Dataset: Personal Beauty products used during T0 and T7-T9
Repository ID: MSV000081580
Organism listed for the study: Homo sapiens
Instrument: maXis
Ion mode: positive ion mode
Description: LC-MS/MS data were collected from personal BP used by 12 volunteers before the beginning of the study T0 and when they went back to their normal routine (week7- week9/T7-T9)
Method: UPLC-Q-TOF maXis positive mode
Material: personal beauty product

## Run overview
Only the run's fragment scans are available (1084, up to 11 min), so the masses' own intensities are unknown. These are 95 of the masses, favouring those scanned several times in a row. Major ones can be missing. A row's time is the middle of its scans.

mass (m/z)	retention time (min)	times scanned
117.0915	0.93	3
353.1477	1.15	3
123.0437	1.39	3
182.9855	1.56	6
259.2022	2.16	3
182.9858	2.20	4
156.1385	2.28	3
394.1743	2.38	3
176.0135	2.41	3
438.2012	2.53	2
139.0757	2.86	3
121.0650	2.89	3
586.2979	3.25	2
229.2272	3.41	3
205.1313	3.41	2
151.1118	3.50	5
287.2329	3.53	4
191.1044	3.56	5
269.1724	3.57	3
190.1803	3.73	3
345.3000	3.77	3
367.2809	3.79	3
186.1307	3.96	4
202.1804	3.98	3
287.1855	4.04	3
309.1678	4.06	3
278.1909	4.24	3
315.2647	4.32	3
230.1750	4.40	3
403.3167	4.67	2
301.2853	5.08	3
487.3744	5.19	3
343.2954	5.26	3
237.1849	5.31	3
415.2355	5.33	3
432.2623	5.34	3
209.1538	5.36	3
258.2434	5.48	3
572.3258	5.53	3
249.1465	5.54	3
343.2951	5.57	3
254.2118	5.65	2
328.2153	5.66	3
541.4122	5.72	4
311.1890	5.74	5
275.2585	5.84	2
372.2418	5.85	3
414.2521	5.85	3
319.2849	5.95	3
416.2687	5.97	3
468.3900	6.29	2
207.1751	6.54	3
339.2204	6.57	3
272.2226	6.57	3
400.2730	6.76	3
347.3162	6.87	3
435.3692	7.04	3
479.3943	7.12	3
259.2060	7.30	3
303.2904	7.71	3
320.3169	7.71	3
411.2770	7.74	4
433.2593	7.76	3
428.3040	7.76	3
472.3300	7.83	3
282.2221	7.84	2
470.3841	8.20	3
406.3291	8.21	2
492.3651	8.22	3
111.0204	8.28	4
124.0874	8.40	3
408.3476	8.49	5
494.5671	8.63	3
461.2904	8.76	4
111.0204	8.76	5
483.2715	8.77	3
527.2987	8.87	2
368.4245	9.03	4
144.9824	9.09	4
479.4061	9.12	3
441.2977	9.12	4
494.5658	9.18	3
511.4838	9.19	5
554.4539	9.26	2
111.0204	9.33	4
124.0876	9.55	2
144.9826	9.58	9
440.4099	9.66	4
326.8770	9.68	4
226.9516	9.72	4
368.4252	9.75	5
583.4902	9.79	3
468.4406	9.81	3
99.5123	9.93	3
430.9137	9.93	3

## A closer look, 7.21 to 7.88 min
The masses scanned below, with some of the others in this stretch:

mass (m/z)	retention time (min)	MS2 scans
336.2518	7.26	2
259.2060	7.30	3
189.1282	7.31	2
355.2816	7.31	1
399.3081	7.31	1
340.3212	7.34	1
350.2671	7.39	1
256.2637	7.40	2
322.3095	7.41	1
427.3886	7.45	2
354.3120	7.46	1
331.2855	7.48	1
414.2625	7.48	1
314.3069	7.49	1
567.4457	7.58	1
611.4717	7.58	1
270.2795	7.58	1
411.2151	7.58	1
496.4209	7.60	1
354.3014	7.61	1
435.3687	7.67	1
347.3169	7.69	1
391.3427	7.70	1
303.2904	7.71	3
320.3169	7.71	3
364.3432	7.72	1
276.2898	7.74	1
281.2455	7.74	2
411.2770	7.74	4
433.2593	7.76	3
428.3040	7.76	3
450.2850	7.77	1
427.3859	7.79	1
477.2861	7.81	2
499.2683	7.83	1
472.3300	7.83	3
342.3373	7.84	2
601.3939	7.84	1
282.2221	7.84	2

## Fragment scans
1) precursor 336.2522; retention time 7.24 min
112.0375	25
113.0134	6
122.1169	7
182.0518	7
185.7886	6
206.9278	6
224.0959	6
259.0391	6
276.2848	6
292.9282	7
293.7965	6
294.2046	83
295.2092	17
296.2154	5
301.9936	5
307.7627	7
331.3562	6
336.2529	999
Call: Tentatively propan-2-yl 2-[dodecanoyl(methyl)amino]acetate, CCCCCCCCCCCC(=O)N(C)CC(=O)OC(C)C or a related isomer (C18H35NO3, [M+Na]+). (p = 0.58).
Assigned peaks:
- 336.2529: C18H35NNaO3+ (precursor)
- 294.2046: C15H29NNaO3+ (C3H6 lost)
- 112.0375: C3H7NNaO2+

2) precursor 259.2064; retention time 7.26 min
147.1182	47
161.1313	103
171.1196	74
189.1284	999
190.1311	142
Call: Composition C18H27O+; not identified further. (p = 1.00).
Assigned peaks:
- 189.1284: C13H17O+ (C5H10 lost)
- 161.1313: C12H17+ (C6H10O lost)

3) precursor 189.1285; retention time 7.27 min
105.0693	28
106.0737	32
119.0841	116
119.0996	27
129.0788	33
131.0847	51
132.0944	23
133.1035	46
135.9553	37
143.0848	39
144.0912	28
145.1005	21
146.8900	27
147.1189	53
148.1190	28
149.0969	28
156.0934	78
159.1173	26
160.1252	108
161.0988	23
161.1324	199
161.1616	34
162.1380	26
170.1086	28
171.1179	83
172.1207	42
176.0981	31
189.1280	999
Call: Composition C13H17O+; not identified further. (p = 1.00).
Assigned peaks:
- 189.1280: C13H17O+ (precursor)
- 171.1179: C13H15+ (H2O lost)
- 161.1324: C12H17+ (CO lost)
- 159.1173: C12H15+ (CH2O lost)
- 149.0969: C10H13O+ (C3H4 lost)
- 145.1005: C11H13+ (C2H4O lost)
- 143.0848: C11H11+ (C2H6O lost)
- 131.0847: C10H11+ (C3H6O lost)
- 119.0841: C9H11+ (C4H6O lost)
- 105.0693: C8H9+ (C5H8O lost)

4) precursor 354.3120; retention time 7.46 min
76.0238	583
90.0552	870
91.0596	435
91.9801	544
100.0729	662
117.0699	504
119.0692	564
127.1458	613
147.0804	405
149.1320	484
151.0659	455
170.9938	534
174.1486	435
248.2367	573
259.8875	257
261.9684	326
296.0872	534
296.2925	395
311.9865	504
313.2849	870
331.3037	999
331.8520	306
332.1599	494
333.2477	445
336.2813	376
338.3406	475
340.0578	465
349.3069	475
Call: Small ions: 119.0692 C5H11O3+, 117.0699 C9H9+, 90.0552 C3H8NO2+. No formula scored well. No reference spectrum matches.

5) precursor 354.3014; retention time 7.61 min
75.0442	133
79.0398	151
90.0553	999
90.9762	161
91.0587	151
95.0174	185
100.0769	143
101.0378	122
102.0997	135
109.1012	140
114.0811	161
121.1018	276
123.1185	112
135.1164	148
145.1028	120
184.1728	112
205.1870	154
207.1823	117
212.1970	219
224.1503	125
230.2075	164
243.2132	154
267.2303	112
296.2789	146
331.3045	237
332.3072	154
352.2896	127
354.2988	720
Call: Best ion formula, uncertain: C21H40NO3+.

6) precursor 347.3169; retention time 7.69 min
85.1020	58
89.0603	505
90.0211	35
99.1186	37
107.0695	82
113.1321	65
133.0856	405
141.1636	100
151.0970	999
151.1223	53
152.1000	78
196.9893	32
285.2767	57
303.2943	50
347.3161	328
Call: Composition C20H43O4+; not identified further. (p = 1.00). Class: Organooxygen compounds.
Assigned peaks:
- 347.3161: C20H43O4+ (precursor)
- 285.2767: C18H37O2+ (C2H6O2 lost)
- 151.0970: C6H15O4+
- 141.1636: C10H21+
- 113.1321: C8H17+
- 107.0695: C4H11O3+
- 85.1020: C6H13+

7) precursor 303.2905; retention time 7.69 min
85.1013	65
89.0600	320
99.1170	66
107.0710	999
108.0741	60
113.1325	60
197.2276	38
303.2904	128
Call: Tentatively 2-(2-tetradecoxyethoxy)ethanol, CCCCCCCCCCCCCCOCCOCCO or a related isomer (C18H38O3, [M+H]+). (p = 0.53).
Assigned peaks:
- 303.2904: C18H39O3+ (precursor)
- 113.1325: C8H17+
- 107.0710: C4H11O3+
- 99.1170: C7H15+
- 85.1013: C6H13+

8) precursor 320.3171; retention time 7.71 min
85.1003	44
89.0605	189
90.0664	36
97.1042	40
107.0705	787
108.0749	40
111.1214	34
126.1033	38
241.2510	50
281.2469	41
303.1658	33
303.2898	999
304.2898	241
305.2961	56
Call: Appears at about the same time as scan 7, and together they fit one molecule, C18H38O3, as [M+H]+ there and [M+NH4]+ here. Tentatively 2-(2-tetradecoxyethoxy)ethanol, CCCCCCCCCCCCCCOCCOCCO or a related isomer (C18H38O3, [M+NH4]+). (p = 0.58).
Assigned peaks:
- 303.2898: C18H39O3+ (NH3 lost)
- 241.2510: C16H33O+
- 107.0705: C4H11O3+
- 85.1003: C6H13+

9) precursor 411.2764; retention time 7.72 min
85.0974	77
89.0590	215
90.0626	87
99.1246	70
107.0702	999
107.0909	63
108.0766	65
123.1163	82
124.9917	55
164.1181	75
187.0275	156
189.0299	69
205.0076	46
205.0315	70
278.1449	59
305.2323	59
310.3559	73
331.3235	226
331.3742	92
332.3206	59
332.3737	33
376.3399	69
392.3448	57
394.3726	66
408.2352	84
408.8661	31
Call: Small ions: 107.0702 C4H11O3+, 89.0590 C4H9O2+. No formula scored well. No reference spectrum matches.

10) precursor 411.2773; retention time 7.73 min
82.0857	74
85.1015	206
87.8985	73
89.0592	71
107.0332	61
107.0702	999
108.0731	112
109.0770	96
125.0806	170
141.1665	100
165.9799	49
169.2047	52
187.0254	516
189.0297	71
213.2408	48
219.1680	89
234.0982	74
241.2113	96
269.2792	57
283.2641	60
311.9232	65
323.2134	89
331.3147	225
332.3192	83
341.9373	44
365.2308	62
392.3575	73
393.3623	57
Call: Small ions: 109.0770 C6H9N2+, 107.0702 C4H11O3+, 89.0592 C4H9O2+, 85.1015 C6H13+. No formula scored well. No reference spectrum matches.

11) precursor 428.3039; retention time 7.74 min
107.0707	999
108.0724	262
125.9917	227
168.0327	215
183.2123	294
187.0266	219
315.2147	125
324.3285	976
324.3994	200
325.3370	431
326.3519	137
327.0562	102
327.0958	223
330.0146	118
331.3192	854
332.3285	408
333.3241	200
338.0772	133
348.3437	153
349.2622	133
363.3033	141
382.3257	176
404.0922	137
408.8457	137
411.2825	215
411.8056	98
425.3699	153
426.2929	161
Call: Neutral losses: SO3 to 348.3437. Small ions: 107.0707 C4H11O3+. No formula scored well. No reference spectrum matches.

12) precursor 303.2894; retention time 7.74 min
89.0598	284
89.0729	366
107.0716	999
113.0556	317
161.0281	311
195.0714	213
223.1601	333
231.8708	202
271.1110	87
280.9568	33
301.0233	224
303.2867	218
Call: Composition C18H39O3+; not identified further. A better scan would help confirm this.

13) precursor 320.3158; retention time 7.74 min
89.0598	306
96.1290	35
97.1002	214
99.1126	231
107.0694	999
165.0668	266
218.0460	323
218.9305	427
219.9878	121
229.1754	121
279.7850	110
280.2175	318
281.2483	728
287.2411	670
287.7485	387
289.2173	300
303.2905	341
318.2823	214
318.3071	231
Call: Elutes with scan 7, and the two masses fit one molecule, C18H38O3, as [M+H]+ there and [M+NH4]+ here. So this ion is probably C18H42NO3+.

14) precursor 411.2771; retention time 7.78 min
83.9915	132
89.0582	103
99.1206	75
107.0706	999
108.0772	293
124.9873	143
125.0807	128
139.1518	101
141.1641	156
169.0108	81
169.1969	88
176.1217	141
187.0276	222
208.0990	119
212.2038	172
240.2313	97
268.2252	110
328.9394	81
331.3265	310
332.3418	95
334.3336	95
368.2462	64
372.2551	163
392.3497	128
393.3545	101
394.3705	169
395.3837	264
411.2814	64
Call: Small ions: 141.1641 C10H21+, 107.0706 C4H11O3+. No formula scored well. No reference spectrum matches.

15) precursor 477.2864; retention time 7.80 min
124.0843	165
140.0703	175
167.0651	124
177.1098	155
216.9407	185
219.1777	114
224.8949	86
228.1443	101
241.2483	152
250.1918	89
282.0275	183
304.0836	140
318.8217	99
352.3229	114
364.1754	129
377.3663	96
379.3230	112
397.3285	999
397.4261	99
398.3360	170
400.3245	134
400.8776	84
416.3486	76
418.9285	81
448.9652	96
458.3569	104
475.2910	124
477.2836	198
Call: Best ion formula, uncertain: C22H46NaO7S+. A better scan would help confirm this.

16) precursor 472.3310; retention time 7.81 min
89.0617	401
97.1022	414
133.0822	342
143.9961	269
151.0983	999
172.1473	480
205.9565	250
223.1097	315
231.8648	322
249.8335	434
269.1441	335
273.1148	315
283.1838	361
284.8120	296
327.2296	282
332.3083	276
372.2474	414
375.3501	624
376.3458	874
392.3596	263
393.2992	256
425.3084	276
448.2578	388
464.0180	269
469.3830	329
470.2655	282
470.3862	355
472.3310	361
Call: Best ion formula, uncertain: C22H50NO7S+. This ion alone may not settle the call.

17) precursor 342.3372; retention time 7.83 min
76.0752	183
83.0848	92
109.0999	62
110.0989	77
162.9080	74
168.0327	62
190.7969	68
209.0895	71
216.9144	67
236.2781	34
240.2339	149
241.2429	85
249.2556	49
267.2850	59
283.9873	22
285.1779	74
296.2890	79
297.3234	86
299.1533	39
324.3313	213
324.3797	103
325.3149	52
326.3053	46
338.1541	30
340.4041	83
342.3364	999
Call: Best ion formula, uncertain: C21H44NO2+.

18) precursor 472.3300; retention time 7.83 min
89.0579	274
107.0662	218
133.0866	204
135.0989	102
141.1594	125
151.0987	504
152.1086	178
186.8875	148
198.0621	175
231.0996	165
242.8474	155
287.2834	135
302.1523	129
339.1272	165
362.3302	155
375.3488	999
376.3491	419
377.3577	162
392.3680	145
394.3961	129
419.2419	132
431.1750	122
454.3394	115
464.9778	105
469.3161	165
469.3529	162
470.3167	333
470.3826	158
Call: Best ion formula, uncertain: C22H50NO7S+. This ion alone may not settle the call.

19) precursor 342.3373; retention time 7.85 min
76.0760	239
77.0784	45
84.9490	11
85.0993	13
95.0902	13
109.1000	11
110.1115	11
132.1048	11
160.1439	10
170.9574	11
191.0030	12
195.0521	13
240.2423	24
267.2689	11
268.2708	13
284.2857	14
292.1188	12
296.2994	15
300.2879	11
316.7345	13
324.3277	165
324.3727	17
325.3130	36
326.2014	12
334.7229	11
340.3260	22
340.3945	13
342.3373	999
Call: Likely formula C21H43NO2 ([M+H]+, ion C21H44NO2+). (p = 0.85). Class: Fatty Acyls.
Ranked candidates for C21H43NO2 [M+H]+:
- N-(2-hydroxypropyl)octadecanamide, CCCCCCCCCCCCCCCCCC(=O)NCC(C)O, p=0.11
- not listed, p=0.89
Assigned peaks:
- 342.3373: C21H44NO2+ (precursor)
- 324.3277: C21H42NO+ (H2O lost)
- 300.2879: C18H38NO2+ (C3H6 lost)
- 267.2689: C18H35O+ (C3H9NO lost)
- 109.1000: C8H13+
- 76.0760: C3H10NO+

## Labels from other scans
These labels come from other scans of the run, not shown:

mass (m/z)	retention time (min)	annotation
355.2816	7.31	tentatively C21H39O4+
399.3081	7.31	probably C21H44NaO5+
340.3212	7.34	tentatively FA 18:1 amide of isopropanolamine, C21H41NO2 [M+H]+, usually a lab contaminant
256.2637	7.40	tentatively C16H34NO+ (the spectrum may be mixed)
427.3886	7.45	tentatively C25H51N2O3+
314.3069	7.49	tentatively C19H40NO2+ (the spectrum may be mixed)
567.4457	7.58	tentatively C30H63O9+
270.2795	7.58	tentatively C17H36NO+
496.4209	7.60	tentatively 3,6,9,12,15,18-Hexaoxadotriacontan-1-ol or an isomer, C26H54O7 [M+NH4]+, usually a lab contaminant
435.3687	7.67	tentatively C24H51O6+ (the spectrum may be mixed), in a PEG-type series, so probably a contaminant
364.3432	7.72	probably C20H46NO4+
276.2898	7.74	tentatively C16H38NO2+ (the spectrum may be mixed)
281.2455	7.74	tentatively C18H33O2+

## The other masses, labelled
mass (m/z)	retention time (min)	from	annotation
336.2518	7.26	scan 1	tentatively propan-2-yl 2-[dodecanoyl(methyl)amino]acetate or an isomer, C18H35NO3 [M+Na]+, usually a lab contaminant
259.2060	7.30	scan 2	C18H27O+
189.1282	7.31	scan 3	C13H17O+
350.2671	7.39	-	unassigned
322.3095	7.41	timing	probably [M+H-H2O]+ of the molecule that gives 340.3212 (tentatively FA 18:1 amide of isopropanolamine), usually a lab contaminant
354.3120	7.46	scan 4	unassigned
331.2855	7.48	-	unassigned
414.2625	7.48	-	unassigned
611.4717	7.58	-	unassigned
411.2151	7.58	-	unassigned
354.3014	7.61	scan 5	tentatively C21H40NO3+
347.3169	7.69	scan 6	C20H43O4+, in a PEG-type series, so probably a contaminant
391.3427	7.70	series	likely a PEG-type polymer or detergent, one of a series 44.026 Da apart in neutral mass
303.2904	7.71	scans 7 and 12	tentatively 2-(2-tetradecoxyethoxy)ethanol or an isomer, C18H38O3 [M+H]+, usually a lab contaminant
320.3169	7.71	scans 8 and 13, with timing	probably [M+NH4]+ of the molecule that gives 303.2904 (tentatively 2-(2-tetradecoxyethoxy)ethanol or an isomer), usually a lab contaminant
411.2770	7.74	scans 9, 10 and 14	unassigned
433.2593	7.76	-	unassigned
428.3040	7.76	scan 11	unassigned
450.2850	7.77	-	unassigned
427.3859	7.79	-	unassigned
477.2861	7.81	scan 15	tentatively C22H46NaO7S+
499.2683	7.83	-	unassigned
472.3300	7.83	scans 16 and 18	tentatively C22H50NO7S+
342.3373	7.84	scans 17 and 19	probably C21H43NO2 [M+H]+
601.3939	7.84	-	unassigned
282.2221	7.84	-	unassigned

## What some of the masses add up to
- At 7.34 min, 2 masses probably come from one molecule, tentatively FA 18:1 amide of isopropanolamine (C21H41NO2), usually a lab contaminant: 340.3212 [M+H]+ and 322.3095 [M+H-H2O]+.
- At 7.71 min, 2 masses probably come from one molecule, tentatively 2-(2-tetradecoxyethoxy)ethanol or an isomer (C18H38O3), usually a lab contaminant: 303.2904 [M+H]+ and 320.3169 [M+NH4]+.